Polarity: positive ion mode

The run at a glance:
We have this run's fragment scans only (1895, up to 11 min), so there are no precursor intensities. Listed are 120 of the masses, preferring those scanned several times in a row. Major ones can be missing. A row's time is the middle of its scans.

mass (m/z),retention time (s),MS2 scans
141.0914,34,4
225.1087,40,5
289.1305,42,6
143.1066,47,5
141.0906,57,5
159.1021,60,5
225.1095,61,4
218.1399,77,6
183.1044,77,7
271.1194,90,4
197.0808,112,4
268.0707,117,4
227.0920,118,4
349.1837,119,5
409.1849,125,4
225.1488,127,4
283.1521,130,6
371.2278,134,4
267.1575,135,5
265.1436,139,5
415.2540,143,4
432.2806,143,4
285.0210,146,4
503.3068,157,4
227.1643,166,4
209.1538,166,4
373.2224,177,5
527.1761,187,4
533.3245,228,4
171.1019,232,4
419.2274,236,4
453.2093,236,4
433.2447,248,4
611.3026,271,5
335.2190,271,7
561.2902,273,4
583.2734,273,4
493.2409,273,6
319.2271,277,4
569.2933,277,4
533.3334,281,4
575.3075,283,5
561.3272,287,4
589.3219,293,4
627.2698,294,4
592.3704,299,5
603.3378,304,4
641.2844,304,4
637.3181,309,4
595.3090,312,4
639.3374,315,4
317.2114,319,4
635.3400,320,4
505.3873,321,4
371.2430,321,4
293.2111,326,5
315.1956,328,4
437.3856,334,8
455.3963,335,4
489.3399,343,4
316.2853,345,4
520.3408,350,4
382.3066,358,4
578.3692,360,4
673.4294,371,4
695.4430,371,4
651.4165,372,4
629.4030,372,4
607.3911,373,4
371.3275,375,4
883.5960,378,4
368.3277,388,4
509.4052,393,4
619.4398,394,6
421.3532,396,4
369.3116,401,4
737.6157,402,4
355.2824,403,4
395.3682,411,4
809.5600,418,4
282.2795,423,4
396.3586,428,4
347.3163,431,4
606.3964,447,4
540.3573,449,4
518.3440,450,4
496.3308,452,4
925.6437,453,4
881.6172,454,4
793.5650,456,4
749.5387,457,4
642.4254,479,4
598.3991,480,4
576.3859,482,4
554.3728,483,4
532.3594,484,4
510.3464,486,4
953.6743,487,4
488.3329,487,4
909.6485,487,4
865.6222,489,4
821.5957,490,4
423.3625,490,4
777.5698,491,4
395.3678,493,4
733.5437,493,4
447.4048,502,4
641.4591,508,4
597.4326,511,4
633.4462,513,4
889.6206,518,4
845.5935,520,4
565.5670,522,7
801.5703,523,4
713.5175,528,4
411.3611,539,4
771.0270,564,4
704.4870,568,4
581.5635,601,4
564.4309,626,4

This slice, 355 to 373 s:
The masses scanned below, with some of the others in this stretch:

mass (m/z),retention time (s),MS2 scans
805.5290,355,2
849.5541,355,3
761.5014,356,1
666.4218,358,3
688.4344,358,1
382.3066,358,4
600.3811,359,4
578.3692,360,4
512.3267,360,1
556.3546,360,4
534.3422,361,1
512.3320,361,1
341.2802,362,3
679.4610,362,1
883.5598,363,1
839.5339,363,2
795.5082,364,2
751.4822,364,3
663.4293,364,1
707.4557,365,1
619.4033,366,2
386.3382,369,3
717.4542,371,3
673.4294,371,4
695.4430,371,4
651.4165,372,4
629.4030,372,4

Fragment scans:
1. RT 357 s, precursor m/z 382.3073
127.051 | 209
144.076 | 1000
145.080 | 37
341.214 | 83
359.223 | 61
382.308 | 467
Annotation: Tentative composition C21H40N3O3+. This scan alone may not settle the call. Estimated probability 0.81.
Peak formulas, by exact mass: 144.076: C5H10N3O2+; 382.308: C21H40N3O3+ precursor

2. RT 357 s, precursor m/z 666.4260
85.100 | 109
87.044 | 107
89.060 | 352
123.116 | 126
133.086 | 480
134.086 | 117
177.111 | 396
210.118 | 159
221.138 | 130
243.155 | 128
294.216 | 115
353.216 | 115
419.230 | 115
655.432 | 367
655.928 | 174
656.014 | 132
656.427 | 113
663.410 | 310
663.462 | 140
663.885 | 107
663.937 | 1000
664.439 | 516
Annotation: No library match. Formula: undetermined. Small ions: 123.116 C9H15+, 89.060 C4H9O2+, 87.044 C4H7O2+. Often a marker: 89.060 (polyethylene glycol unit); isomers are possible.

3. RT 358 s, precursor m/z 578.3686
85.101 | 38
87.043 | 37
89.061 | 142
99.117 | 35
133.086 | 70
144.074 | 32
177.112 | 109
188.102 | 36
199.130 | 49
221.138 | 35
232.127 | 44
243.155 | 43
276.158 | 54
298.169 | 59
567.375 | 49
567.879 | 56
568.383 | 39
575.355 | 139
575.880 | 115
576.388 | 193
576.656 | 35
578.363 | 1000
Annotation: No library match. Formula: undetermined. Small ions: 99.117 C7H15+, 85.101 C6H13+.

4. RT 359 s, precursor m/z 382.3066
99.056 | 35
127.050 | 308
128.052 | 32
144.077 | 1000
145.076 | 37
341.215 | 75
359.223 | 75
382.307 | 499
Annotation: Tentative composition C21H40N3O3+. This scan alone may not settle the call. Estimated probability 0.79.
Peak formulas, by exact mass: 127.050: C5H7N2O2+; 144.077: C5H10N3O2+; 382.307: C21H40N3O3+ precursor

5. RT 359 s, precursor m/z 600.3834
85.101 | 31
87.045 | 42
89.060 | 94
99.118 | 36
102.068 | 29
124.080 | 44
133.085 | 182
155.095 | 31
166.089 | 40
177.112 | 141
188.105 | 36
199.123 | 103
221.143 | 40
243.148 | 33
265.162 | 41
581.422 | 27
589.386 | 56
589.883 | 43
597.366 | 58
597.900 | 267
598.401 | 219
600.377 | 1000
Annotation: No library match. Formula: undetermined. Small ions: 89.060 C4H9O2+, 87.045 C4H7O2+, 85.101 C6H13+. Often a marker: 89.060 (polyethylene glycol unit); isomers are possible.

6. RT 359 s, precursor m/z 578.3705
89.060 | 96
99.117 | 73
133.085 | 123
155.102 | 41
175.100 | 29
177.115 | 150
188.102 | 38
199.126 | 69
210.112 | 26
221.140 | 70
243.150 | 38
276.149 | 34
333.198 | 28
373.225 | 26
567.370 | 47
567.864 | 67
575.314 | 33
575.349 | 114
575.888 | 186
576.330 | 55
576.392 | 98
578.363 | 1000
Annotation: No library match. Formula: undetermined. Small ions: 99.117 C7H15+, 89.060 C4H9O2+. Often a marker: 89.060 (polyethylene glycol unit); isomers are possible.

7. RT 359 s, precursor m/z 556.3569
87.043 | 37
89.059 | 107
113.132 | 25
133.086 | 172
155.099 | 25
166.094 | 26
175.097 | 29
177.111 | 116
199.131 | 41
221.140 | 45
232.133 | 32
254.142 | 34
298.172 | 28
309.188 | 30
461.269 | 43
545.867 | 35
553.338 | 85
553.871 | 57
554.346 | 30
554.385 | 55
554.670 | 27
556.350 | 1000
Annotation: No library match. Formula: undetermined. Small ions: 113.132 C8H17+, 89.059 C4H9O2+. Often a marker: 89.059 (polyethylene glycol unit); isomers are possible.

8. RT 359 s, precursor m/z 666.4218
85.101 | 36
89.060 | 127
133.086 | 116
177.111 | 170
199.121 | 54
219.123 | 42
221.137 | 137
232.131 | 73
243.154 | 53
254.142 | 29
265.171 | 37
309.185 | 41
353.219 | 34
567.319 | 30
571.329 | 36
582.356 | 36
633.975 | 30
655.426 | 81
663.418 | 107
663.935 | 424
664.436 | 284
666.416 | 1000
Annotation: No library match. Formula: undetermined. Small ions: 85.101 C6H13+.

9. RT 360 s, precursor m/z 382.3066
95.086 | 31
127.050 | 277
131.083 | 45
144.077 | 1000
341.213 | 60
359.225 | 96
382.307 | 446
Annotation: Tentative composition C21H40N3O3+. This scan alone may not settle the call. Estimated probability 0.79.
Peak formulas, by exact mass: 127.050: C5H7N2O2+; 144.077: C5H10N3O2+; 382.307: C21H40N3O3+ precursor

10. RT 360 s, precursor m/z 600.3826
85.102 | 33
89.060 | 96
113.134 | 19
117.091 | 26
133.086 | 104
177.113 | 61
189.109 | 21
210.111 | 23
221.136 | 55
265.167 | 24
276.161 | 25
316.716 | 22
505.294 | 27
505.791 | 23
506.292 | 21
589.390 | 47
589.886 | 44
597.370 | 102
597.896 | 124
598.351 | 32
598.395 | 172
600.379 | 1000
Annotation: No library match. Formula: undetermined. Small ions: 117.091 C6H13O2+, 89.060 C4H9O2+. Often a marker: 89.060 (polyethylene glycol unit); isomers are possible.

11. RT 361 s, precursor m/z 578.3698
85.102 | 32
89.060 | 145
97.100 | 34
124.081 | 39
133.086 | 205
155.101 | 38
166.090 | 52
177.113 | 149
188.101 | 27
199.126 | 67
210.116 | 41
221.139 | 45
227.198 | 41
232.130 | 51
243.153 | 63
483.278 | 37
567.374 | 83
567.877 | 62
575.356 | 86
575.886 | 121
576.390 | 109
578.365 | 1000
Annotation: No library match. Formula: undetermined. Small ions: 89.060 C4H9O2+, 85.102 C6H13+. Often a marker: 89.060 (polyethylene glycol unit); isomers are possible.

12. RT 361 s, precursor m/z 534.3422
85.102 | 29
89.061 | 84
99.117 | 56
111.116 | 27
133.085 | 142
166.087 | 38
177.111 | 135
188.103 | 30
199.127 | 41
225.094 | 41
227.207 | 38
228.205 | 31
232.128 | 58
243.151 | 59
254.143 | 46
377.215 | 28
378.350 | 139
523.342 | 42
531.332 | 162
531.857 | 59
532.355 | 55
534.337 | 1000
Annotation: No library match. Formula: undetermined. Small ions: 166.087 C9H12NO2+, 99.117 C7H15+, 85.102 C6H13+.

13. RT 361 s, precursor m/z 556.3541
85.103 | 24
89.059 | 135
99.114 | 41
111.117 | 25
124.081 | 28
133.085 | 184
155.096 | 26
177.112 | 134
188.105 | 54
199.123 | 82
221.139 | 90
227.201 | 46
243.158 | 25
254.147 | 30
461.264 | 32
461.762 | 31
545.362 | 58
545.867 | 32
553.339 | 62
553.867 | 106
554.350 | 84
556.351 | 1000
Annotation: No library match. Formula: undetermined. Small ions: 111.117 C8H15+, 89.059 C4H9O2+. Often a marker: 89.059 (polyethylene glycol unit); isomers are possible.

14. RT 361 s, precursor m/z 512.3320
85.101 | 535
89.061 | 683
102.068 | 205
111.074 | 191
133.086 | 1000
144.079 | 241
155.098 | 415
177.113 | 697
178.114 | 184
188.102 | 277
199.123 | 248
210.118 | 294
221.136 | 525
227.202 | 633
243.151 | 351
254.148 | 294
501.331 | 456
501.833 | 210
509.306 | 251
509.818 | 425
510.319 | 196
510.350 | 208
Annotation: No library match. Formula: undetermined. Small ions: 85.101 C6H13+.

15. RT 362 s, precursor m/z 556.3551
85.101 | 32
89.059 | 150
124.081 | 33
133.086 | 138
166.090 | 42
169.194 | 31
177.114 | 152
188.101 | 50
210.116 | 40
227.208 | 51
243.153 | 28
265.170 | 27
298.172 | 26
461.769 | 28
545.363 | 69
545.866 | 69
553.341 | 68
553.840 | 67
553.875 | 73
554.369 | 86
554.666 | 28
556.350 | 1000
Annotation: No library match. Formula: undetermined. Small ions: 169.194 C12H25+, 89.059 C4H9O2+, 85.101 C6H13+. Often a marker: 89.059 (polyethylene glycol unit); isomers are possible.

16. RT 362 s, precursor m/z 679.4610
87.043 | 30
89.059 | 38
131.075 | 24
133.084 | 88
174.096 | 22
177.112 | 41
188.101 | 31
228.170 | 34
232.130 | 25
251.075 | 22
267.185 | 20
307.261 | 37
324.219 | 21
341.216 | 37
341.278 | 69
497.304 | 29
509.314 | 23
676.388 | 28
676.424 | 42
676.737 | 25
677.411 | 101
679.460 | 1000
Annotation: Tentative composition C33H68NaO12+. This ion alone may not settle the call.

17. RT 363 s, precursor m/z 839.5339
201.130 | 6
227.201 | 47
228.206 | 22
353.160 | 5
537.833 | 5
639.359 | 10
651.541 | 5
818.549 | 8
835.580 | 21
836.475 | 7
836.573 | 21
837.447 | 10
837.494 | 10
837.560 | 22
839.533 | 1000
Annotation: Tentative composition C40H80NaO16+. This ion alone may not settle the call.

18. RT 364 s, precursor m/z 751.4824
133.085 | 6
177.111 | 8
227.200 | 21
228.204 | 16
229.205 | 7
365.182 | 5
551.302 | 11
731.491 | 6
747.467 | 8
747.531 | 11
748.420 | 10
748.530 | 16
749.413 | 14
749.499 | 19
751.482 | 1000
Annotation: Tentative composition C36H72NaO14+.

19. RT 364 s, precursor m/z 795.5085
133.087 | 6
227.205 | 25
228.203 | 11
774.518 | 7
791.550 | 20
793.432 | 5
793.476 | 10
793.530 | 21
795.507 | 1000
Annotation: Ion formula C38H76NaO15+; adduct and structure open. This ion alone may not settle the call.

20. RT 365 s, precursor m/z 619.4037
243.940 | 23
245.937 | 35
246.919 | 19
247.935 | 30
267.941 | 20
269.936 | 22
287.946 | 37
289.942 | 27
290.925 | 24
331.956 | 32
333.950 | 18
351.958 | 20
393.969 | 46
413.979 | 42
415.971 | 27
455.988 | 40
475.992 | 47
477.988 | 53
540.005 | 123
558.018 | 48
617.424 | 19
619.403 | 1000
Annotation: Tentative composition C30H60NaO11+. This scan alone may not settle the call.

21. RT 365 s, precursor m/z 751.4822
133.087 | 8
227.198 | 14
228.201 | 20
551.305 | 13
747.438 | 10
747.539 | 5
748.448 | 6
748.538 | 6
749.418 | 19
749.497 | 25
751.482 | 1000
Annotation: Tentative composition C36H72NaO14+.

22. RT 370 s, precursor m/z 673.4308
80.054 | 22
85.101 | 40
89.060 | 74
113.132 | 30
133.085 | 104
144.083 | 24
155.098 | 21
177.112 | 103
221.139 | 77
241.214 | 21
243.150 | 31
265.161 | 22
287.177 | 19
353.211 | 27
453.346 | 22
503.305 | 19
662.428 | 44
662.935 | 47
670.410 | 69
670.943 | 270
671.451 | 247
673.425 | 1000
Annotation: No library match. Formula: undetermined. Small ions: 113.132 C8H17+, 89.060 C4H9O2+, 85.101 C6H13+. Often a marker: 89.060 (polyethylene glycol unit); isomers are possible.

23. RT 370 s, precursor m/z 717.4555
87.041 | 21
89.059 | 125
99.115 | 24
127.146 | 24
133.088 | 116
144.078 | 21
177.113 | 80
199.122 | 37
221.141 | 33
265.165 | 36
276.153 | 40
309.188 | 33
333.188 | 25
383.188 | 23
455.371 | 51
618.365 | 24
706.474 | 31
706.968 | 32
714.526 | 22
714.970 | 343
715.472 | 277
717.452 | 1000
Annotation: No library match. Formula: undetermined. Small ions: 89.059 C4H9O2+. Often a marker: 89.059 (polyethylene glycol unit); isomers are possible.

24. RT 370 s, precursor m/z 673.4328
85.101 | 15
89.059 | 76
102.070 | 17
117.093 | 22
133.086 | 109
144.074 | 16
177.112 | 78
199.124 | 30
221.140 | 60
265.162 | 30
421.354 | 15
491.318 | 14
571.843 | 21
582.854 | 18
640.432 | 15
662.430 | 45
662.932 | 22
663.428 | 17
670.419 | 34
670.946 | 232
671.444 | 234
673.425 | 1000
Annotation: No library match. Formula: undetermined. Small ions: 89.059 C4H9O2+, 85.101 C6H13+. Often a marker: 89.059 (polyethylene glycol unit); isomers are possible.

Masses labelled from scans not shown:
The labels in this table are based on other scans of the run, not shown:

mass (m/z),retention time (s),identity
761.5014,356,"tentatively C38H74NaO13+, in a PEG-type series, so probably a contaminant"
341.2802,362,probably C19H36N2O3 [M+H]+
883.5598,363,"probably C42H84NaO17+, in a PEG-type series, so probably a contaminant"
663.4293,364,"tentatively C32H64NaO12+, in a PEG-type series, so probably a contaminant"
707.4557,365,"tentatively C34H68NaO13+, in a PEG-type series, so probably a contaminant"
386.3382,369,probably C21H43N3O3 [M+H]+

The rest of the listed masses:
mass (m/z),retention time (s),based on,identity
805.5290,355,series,"probably an ethoxylated polymer, in a series with steps of C2H4O"
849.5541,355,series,"probably an ethoxylated polymer, in a series with steps of C2H4O"
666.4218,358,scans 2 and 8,unknown
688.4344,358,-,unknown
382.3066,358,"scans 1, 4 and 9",tentatively C21H40N3O3+
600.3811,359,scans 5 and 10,unknown
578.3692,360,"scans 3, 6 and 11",unknown
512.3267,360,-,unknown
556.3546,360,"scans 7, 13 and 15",unknown
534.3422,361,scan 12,unknown
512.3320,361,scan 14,unknown
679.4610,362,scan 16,tentatively C33H68NaO12+
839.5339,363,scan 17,"tentatively C40H80NaO16+, in a PEG-type series, so probably a contaminant"
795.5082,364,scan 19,"probably C38H76NaO15+, in a PEG-type series, so probably a contaminant"
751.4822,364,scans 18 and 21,"tentatively C36H72NaO14+, in a PEG-type series, so probably a contaminant"
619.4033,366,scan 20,"tentatively C30H60NaO11+, in a PEG-type series, so probably a contaminant"
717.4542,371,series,"probably an ethoxylated polymer, in a series with steps of C2H4O"
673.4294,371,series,"probably an ethoxylated polymer, in a series with steps of C2H4O"
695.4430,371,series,"probably an ethoxylated polymer, in a series with steps of C2H4O"
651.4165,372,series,"probably an ethoxylated polymer, in a series with steps of C2H4O"
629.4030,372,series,"probably an ethoxylated polymer, in a series with steps of C2H4O"